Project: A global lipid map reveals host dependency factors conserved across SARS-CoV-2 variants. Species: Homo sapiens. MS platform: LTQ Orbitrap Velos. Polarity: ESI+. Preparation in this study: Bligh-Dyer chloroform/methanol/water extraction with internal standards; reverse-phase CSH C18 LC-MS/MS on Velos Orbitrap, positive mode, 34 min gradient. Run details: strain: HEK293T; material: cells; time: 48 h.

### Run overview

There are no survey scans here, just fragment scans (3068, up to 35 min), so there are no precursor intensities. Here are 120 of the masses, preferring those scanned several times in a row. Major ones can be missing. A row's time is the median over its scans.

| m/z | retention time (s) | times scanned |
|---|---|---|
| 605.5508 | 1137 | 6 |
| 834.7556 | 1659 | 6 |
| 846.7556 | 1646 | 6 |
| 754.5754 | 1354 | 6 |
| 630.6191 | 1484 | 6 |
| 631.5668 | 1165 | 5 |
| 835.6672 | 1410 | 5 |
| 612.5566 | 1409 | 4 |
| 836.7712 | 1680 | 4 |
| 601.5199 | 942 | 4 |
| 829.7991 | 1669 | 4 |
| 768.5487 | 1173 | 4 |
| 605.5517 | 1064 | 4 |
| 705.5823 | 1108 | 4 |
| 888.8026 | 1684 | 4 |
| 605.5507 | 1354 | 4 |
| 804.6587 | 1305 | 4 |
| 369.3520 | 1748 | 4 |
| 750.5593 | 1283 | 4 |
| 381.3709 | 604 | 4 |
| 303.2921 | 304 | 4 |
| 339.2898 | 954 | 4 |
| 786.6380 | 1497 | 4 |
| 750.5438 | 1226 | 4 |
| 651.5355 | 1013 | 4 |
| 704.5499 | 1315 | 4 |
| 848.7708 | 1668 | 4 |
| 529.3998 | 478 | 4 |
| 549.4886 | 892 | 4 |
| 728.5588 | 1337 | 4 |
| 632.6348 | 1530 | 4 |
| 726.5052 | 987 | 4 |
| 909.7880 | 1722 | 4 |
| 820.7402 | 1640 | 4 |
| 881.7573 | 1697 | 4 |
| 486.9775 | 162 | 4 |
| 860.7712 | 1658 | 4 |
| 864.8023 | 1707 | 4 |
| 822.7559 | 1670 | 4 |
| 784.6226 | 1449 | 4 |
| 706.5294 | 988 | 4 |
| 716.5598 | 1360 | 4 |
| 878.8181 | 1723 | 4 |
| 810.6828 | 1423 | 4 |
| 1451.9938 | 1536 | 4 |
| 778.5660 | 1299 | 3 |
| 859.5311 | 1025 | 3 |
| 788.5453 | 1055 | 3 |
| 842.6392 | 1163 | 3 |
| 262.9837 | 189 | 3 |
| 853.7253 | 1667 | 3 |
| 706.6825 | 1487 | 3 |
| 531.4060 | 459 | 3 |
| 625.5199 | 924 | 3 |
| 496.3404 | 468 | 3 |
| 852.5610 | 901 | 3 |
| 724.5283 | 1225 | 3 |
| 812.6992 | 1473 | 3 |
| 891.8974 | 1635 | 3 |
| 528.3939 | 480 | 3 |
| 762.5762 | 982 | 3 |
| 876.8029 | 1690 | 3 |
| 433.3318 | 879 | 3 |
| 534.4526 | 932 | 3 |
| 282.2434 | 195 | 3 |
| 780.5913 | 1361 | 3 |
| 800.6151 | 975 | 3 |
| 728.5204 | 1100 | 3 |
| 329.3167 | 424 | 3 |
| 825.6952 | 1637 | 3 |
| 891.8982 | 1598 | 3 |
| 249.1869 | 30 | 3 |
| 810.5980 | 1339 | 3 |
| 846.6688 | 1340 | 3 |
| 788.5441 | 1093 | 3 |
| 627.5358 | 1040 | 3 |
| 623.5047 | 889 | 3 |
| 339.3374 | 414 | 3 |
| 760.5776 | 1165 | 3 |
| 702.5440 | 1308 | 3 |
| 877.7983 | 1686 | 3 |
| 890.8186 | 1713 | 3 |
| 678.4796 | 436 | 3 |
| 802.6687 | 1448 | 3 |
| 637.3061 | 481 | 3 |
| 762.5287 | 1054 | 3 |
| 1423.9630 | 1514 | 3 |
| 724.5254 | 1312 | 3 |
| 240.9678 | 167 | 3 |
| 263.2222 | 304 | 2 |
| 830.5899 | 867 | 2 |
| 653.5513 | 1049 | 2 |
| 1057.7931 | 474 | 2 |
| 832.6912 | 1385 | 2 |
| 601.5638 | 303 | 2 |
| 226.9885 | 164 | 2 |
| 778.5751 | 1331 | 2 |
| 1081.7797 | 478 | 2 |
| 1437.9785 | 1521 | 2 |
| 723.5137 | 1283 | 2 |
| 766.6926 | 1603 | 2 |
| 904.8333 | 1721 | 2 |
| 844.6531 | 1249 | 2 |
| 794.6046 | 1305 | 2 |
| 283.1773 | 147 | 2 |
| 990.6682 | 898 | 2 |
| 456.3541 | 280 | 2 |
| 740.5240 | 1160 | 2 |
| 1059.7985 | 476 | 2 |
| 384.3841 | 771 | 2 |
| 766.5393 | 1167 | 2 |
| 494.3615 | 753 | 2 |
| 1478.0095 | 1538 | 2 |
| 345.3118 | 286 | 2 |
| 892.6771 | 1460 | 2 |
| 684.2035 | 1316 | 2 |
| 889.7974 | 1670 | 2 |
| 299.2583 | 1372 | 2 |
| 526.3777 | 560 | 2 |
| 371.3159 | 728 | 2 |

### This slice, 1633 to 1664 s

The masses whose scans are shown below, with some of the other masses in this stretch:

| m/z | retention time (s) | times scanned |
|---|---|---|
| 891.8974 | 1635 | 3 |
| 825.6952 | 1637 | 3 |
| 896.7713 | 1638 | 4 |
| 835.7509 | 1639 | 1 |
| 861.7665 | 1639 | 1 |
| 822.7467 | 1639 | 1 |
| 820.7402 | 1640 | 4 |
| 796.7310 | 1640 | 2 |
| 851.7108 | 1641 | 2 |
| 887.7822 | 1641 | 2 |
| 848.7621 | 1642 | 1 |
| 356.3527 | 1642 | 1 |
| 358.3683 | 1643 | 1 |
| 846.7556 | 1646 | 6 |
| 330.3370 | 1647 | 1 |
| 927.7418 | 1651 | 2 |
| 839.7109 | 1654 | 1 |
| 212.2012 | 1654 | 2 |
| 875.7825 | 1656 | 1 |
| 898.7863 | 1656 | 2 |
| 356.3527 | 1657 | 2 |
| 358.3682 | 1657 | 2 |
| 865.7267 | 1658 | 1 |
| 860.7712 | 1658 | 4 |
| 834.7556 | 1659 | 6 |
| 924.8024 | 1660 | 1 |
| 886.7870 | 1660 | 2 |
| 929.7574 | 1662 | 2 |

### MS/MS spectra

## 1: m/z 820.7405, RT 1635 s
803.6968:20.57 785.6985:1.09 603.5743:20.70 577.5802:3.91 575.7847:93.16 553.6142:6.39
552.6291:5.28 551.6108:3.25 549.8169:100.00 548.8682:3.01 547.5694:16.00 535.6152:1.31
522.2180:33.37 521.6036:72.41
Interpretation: The ion is C51H98NO6+. A better scan would help confirm this. Much of the strong signal is not assigned to this ion.

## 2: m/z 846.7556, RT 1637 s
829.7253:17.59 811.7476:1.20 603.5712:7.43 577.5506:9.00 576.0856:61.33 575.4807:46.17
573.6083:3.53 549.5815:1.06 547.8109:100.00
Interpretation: Best ion formula, uncertain: C53H100NO6+. A better scan would help confirm this. Much of the strong signal is not assigned to this ion.

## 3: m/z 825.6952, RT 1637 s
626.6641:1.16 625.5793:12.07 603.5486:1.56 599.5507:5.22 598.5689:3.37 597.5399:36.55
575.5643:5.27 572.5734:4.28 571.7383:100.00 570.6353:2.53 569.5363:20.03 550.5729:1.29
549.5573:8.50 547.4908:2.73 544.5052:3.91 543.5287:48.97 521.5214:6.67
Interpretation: The ion is C51H94NaO6+. A better scan would help confirm this.

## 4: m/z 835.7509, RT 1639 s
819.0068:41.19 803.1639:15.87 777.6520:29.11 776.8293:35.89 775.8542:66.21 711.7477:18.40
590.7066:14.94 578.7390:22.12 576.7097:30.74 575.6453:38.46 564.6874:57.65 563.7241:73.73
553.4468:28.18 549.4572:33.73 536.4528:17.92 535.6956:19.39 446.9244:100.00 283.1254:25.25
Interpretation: Best ion formula, uncertain: C51H99N2O6+. Another ion of the same compound would help confirm this.

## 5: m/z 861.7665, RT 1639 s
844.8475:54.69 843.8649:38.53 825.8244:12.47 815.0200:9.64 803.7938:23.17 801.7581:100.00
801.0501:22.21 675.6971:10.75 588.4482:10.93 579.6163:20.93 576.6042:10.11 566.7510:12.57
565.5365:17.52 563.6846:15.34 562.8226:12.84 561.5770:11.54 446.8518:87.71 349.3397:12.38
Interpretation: Best ion formula, uncertain: C53H101N2O6+. Another ion of the same compound would help confirm this.

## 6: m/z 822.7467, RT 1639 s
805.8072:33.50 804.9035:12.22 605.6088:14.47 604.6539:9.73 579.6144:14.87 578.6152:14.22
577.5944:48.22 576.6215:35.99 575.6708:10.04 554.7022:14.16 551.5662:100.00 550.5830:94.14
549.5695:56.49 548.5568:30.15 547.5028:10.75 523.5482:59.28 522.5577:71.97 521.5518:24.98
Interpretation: Best ion formula, uncertain: C51H98NO6+. What was isolated is the M+2 isotope of that ion.

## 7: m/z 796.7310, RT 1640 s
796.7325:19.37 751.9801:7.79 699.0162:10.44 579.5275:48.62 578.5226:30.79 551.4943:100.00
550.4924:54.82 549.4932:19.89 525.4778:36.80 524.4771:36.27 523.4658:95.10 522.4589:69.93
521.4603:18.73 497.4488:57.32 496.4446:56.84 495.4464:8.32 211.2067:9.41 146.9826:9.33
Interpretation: Best ion formula, uncertain: C49H96NO6+. What was isolated is the M+2 isotope of that ion.

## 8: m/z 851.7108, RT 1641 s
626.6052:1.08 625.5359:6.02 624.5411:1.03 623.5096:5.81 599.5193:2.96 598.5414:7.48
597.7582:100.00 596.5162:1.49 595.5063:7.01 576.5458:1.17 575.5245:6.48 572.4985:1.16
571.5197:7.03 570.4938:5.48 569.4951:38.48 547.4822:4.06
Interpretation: The ion is C53H96NaO6+. A better scan would help confirm this. Much of the strong signal is not assigned to this ion.

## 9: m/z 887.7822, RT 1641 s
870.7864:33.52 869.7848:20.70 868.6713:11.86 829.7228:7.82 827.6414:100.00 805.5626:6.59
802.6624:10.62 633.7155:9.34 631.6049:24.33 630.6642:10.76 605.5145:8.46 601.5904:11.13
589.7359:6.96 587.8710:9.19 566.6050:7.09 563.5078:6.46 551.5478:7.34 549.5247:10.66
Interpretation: Best ion formula, uncertain: C55H103N2O6+. Another ion of the same compound would help confirm this.

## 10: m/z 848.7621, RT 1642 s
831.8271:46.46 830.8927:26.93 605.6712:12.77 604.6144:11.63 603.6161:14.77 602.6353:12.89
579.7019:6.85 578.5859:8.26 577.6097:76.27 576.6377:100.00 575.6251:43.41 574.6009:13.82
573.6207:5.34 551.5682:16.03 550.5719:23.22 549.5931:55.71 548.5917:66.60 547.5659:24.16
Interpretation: The ion is C53H100NO6+. What was isolated is the M+2 isotope of that ion.

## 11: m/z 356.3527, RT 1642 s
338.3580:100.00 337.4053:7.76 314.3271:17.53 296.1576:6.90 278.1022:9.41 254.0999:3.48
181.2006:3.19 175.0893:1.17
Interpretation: The ion is C22H46NO2+. Much of the strong signal is not assigned to this ion.

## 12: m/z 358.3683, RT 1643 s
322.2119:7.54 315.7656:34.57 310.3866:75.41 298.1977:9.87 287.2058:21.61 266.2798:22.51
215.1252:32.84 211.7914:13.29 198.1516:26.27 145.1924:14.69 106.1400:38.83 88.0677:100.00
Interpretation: Best ion formula, uncertain: C22H48NO2+.

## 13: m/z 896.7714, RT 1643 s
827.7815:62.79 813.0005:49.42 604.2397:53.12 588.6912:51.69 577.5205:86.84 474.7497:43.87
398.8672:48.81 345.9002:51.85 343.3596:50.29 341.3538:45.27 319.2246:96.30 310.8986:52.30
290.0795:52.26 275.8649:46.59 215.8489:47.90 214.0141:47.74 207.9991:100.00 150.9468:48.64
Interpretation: Best ion formula, uncertain: C57H102NO6+.

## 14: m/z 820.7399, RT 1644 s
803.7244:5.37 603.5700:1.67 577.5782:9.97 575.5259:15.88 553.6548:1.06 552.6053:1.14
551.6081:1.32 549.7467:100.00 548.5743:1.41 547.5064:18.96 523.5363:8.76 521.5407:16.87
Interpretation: The ion is C51H98NO6+. A better scan would help confirm this. Much of the strong signal is not assigned to this ion.

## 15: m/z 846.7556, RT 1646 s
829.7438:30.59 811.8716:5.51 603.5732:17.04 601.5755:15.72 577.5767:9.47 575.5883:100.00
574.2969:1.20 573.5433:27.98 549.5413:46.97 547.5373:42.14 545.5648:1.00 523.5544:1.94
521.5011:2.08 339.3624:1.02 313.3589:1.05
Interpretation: Best ion formula, uncertain: C53H100NO6+.

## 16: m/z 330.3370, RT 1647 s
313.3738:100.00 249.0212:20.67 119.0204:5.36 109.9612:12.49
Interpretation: The ion is C20H44NO2+. Much of the strong signal is not assigned to this ion.

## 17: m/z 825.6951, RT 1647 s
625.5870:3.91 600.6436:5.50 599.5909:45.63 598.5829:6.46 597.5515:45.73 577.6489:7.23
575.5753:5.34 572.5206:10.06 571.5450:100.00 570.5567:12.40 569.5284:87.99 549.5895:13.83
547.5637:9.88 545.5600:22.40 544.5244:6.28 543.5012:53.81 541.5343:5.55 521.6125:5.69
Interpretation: The ion is C51H94NaO6+. A better scan would help confirm this.

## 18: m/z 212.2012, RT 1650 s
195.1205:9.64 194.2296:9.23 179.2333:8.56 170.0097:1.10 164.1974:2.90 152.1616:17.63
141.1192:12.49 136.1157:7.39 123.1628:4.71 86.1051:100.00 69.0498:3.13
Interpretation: Best ion formula, uncertain: C13H26NO+. Much of the strong signal is not assigned to this ion.

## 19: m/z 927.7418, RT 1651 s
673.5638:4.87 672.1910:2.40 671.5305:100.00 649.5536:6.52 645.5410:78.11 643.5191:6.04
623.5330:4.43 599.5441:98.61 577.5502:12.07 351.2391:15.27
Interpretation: The ion is C59H100NaO6+. A better scan would help confirm this.

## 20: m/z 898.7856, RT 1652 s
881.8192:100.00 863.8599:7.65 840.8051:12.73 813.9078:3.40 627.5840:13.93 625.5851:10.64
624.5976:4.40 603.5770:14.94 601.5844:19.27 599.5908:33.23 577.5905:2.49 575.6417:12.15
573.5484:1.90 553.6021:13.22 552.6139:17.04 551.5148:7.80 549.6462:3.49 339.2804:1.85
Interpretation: Best ion formula, uncertain: C57H104NO6+. Much of the strong signal is not assigned to this ion.

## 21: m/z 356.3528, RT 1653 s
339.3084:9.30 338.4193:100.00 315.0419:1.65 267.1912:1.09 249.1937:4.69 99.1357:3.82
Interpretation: The ion is C22H46NO2+. Much of the strong signal is not assigned to this ion.

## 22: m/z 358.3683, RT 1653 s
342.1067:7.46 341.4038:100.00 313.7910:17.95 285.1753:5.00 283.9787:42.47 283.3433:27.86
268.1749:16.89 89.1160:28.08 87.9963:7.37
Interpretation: Best ion formula, uncertain: C22H48NO2+.

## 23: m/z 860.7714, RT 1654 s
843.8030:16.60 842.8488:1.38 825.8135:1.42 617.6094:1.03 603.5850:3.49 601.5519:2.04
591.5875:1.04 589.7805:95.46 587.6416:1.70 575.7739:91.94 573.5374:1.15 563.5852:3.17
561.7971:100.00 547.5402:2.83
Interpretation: Best ion formula, uncertain: C54H102NO6+. A better scan would help confirm this. Much of the strong signal is not assigned to this ion.

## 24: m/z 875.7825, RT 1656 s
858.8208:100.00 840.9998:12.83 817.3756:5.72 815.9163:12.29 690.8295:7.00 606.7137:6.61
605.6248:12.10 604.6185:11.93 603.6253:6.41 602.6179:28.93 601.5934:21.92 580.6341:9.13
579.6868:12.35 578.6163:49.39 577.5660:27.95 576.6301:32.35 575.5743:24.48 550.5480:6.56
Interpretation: Best ion formula, uncertain: C54H103N2O6+. A better scan would help confirm this.

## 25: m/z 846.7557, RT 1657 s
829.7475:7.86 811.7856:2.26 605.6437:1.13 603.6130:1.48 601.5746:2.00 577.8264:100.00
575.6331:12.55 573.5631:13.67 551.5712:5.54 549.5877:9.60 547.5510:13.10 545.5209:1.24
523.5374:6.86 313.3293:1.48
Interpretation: Best ion formula, uncertain: C53H100NO6+. Much of the strong signal is not assigned to this ion.

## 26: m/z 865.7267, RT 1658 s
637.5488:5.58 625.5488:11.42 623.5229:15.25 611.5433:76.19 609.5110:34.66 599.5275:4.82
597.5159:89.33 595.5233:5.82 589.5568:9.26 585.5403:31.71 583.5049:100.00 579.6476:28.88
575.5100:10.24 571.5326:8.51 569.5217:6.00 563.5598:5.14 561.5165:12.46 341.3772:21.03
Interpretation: The ion is C54H98NaO6+. A better scan would help confirm this.

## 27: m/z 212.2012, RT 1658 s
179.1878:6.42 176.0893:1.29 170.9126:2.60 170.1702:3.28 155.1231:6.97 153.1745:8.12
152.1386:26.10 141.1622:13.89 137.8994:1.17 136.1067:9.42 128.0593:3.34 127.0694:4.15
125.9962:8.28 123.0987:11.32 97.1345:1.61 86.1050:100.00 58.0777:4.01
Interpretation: Best ion formula, uncertain: C13H26NO+. Much of the strong signal is not assigned to this ion.

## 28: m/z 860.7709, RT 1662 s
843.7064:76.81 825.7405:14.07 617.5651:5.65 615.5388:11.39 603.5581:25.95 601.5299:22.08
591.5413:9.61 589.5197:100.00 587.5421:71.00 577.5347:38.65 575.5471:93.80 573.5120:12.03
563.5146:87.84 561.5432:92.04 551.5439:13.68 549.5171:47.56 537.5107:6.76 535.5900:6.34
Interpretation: The ion is C54H102NO6+.

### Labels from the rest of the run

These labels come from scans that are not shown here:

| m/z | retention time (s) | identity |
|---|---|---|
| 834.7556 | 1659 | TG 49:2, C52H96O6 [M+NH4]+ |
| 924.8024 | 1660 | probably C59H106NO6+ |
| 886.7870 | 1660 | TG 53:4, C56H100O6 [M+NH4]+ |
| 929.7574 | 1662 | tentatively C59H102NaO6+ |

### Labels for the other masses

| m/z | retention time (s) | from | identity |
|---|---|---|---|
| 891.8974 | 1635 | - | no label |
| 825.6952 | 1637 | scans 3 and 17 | probably C51H94NaO6+ |
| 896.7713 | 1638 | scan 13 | tentatively C57H102NO6+ |
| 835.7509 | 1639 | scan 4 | tentatively C51H99N2O6+ |
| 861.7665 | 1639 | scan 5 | tentatively C53H101N2O6+ |
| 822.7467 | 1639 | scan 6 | perhaps an isotope peak of C51H98NO6+ |
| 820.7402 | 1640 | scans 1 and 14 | probably C51H98NO6+ (the spectrum may be mixed) |
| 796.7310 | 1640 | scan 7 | perhaps an isotope peak of C49H96NO6+ |
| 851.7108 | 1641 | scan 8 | probably C53H96NaO6+ (the spectrum may be mixed) |
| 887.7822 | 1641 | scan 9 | tentatively C55H103N2O6+ |
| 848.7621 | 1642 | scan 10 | perhaps an isotope peak of C53H100NO6+ |
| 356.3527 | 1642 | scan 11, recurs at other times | probably C22H46NO2+ (the spectrum may be mixed) (perhaps background, or a peak's tail) |
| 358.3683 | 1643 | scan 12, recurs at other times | tentatively C22H48NO2+ (perhaps background, or a peak's tail) |
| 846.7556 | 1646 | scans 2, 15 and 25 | tentatively C53H100NO6+ (the spectrum may be mixed) |
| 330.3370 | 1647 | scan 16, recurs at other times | probably C20H44NO2+ (the spectrum may be mixed) (perhaps background, or a peak's tail) |
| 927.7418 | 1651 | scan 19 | probably C59H100NaO6+ |
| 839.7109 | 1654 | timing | probably [M+Na]+ of the molecule that gives 834.7556 (TG 49:2) |
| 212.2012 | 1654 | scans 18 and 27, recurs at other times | tentatively C13H26NO+ (the spectrum may be mixed) (perhaps background, or a peak's tail) |
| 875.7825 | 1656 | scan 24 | tentatively C54H103N2O6+ |
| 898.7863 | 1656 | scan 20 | tentatively C57H104NO6+ (the spectrum may be mixed) |
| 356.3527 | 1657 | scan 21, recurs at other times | probably C22H46NO2+ (the spectrum may be mixed) (perhaps background, or a peak's tail) |
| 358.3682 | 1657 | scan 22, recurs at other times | tentatively C22H48NO2+ (perhaps background, or a peak's tail) |
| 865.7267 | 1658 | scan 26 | probably C54H98NaO6+ |
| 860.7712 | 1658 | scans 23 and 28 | tentatively C54H102NO6+ (the spectrum may be mixed) |

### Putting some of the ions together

- At 1659 s, 2 masses probably come from one molecule, TG 49:2 (C52H96O6): 834.7556 [M+NH4]+ and 839.7109 [M+Na]+.